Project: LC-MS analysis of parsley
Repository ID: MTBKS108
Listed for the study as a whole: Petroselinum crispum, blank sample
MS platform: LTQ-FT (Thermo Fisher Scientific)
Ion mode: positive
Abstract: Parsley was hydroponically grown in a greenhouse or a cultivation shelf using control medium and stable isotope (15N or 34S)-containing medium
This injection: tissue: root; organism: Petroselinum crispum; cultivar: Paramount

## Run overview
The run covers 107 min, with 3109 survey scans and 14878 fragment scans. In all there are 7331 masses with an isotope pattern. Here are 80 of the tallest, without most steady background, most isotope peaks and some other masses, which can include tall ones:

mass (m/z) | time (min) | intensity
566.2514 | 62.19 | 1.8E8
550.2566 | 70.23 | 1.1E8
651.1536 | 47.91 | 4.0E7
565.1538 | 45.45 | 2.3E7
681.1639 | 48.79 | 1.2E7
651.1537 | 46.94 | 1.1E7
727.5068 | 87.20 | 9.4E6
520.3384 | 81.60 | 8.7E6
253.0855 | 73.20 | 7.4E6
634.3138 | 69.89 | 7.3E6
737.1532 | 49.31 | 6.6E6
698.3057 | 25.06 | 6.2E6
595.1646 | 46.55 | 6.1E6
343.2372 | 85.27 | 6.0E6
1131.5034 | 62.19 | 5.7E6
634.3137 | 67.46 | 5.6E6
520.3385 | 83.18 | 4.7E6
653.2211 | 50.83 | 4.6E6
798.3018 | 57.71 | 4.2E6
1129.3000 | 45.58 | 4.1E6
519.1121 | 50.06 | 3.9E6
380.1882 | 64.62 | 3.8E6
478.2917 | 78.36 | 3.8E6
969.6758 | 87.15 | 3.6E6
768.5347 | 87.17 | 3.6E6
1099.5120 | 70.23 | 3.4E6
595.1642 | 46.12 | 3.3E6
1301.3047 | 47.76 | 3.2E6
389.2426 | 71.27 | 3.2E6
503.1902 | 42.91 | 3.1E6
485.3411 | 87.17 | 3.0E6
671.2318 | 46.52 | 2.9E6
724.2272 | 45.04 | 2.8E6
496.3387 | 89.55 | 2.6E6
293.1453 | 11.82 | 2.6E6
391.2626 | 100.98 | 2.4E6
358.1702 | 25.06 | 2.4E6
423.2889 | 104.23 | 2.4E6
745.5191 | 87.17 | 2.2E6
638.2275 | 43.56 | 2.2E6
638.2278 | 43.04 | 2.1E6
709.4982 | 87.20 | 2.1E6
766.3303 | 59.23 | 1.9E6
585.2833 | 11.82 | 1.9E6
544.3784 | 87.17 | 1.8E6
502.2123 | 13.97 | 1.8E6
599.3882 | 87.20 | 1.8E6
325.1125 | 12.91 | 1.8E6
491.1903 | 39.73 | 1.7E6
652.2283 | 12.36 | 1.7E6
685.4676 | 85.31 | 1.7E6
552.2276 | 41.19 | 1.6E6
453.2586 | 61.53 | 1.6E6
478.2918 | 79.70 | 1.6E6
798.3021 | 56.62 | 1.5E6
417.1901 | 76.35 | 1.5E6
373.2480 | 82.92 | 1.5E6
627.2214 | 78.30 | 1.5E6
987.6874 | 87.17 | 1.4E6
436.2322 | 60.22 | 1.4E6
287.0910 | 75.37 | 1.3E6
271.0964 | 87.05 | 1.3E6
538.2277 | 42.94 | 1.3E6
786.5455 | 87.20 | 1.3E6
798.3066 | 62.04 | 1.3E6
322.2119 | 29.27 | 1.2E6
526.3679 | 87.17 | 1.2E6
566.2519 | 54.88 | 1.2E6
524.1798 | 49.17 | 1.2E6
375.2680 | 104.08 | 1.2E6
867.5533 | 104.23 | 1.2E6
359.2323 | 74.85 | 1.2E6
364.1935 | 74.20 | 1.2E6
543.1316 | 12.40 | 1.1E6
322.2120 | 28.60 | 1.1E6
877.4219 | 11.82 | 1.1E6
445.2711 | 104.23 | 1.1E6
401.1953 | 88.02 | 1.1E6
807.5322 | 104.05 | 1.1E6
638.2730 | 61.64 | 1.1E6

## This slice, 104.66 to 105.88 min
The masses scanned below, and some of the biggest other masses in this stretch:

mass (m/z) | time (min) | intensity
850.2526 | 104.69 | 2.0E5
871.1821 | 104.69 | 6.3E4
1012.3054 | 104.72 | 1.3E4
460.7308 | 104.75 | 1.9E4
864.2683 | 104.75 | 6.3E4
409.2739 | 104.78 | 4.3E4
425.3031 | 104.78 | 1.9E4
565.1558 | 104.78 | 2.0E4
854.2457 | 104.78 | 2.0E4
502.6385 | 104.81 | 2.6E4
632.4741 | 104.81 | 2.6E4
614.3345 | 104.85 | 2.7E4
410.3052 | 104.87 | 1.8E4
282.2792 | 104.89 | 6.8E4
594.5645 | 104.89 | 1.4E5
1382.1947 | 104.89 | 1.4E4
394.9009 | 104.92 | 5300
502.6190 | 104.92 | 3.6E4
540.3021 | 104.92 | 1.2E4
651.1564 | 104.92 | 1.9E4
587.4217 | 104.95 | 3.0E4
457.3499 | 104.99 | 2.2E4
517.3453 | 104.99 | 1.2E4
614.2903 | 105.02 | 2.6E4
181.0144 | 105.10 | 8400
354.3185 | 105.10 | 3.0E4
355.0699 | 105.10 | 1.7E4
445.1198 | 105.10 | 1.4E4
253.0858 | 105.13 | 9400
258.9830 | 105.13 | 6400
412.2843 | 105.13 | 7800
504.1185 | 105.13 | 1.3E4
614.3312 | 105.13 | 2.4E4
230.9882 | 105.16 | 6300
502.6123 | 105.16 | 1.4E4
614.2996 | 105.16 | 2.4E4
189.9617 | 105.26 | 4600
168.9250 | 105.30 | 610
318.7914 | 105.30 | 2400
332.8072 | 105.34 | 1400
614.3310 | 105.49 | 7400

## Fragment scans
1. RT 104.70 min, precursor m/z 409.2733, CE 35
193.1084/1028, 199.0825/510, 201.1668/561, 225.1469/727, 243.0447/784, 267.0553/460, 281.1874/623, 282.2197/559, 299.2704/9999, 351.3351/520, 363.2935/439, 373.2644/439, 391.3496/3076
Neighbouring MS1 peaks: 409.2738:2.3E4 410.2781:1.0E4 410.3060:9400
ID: Ion formula probably C27H37O3+.

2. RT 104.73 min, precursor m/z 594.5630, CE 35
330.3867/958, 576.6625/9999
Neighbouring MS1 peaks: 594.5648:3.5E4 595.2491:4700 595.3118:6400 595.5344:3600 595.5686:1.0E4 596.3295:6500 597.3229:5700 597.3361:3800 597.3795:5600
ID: Likely inorganic or metal-containing ion. A better scan would help confirm this.

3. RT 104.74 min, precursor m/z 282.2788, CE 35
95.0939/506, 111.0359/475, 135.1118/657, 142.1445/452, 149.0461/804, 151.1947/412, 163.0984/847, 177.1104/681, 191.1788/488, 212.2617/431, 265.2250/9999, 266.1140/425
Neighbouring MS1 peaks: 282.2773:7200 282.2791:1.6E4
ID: Ion formula probably C18H36NO+. A better scan would help confirm this. Some main peaks are unassigned, so the spectrum may be mixed.

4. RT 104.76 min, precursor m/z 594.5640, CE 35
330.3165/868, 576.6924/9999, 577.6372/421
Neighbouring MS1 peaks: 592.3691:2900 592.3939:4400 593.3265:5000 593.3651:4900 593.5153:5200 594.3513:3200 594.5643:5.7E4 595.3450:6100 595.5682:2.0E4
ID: Likely inorganic or metal-containing ion.

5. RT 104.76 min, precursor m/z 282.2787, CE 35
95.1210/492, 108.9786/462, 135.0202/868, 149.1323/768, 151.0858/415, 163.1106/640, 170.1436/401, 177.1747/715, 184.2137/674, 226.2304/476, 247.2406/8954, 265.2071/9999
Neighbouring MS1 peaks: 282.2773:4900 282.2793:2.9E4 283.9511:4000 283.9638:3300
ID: Ion formula probably C18H36NO+. Some main peaks are unassigned, so the spectrum may be mixed.

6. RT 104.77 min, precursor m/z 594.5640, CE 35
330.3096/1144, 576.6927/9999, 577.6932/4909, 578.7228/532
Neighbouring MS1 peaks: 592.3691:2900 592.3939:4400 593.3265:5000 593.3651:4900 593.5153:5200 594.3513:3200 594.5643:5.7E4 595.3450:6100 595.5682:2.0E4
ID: Likely inorganic or metal-containing ion. A better scan would help confirm this.

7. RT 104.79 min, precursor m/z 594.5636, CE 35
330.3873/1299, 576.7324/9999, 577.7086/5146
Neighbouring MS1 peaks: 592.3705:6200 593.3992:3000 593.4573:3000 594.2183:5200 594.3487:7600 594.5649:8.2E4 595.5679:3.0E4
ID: Likely inorganic or metal-containing ion. A better scan would help confirm this.

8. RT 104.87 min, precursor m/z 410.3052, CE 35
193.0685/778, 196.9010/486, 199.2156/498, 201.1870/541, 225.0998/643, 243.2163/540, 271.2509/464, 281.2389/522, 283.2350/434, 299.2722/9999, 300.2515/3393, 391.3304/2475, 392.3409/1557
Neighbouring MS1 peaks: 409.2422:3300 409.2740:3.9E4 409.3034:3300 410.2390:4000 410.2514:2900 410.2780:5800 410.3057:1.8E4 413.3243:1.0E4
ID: Ion formula probably C27H40NO2+.
Annotated peaks:
m/z 299.2722 C22H35+ (loss of C5H5NO2)

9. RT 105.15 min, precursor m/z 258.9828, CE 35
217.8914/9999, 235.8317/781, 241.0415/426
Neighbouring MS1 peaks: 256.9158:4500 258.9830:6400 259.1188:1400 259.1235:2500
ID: Ion formula probably C7H8BrN4O2+. Some main peaks are unassigned, so the spectrum may be mixed.

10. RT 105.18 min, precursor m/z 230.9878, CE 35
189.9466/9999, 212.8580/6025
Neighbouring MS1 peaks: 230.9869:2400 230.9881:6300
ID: Likely inorganic or metal-containing ion.

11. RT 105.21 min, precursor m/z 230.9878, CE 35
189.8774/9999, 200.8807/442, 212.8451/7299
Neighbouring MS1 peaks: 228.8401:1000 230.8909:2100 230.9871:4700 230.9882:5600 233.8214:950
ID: Likely inorganic or metal-containing ion. The spectrum may be mixed.

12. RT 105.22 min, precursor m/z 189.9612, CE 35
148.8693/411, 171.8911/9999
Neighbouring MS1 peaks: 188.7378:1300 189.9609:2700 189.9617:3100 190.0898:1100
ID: Likely inorganic or metal-containing ion. The spectrum may be mixed.

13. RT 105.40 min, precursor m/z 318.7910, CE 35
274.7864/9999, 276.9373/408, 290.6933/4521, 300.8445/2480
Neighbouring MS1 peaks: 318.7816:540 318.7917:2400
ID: Likely inorganic or metal-containing ion.

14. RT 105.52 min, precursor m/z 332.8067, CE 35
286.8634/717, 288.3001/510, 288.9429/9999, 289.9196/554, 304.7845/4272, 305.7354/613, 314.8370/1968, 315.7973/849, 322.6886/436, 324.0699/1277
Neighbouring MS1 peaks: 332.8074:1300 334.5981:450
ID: Likely inorganic or metal-containing ion.

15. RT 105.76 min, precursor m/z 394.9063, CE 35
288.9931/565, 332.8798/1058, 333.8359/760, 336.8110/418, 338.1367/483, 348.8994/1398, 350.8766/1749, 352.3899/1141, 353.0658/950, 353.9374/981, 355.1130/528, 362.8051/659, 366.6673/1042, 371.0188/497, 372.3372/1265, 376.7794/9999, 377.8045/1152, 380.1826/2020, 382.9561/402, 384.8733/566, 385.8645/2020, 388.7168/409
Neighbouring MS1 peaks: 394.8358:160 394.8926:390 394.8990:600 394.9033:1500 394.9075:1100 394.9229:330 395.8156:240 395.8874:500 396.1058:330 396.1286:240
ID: Likely inorganic or metal-containing ion. The spectrum may be mixed.

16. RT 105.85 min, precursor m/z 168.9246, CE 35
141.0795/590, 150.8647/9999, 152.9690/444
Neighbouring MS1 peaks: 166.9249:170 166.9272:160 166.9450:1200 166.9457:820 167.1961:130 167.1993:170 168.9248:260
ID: Likely inorganic or metal-containing ion.

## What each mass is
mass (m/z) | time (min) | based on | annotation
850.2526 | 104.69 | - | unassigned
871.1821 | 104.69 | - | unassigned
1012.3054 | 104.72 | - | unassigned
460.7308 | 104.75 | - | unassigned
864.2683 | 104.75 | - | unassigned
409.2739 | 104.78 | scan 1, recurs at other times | tentatively C27H37O3+ (perhaps background, or a peak's tail)
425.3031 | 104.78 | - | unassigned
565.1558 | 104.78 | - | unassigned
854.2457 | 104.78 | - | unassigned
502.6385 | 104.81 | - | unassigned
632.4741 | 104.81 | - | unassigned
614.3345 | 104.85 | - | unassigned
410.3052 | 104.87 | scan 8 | tentatively C27H40NO2+
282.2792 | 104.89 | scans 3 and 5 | tentatively C18H36NO+ (the spectrum may be mixed)
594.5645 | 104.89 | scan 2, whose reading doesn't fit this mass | unassigned
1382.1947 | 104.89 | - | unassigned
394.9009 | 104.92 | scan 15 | probably an inorganic or metal-containing ion
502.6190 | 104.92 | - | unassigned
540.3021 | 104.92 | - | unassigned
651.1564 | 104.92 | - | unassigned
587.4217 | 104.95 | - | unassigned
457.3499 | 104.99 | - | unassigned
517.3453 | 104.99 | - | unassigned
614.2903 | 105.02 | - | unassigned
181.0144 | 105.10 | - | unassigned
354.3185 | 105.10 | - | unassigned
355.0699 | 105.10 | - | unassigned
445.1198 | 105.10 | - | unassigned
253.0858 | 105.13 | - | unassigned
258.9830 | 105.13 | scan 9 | tentatively C7H8BrN4O2+ (the spectrum may be mixed)
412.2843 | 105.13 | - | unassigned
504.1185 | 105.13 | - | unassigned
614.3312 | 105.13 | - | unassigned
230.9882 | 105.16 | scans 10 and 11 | probably an inorganic or metal-containing ion
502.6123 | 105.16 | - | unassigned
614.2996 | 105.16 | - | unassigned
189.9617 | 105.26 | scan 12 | probably an inorganic or metal-containing ion
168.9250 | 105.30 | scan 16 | probably an inorganic or metal-containing ion
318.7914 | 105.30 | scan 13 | probably an inorganic or metal-containing ion
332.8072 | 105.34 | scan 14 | probably an inorganic or metal-containing ion
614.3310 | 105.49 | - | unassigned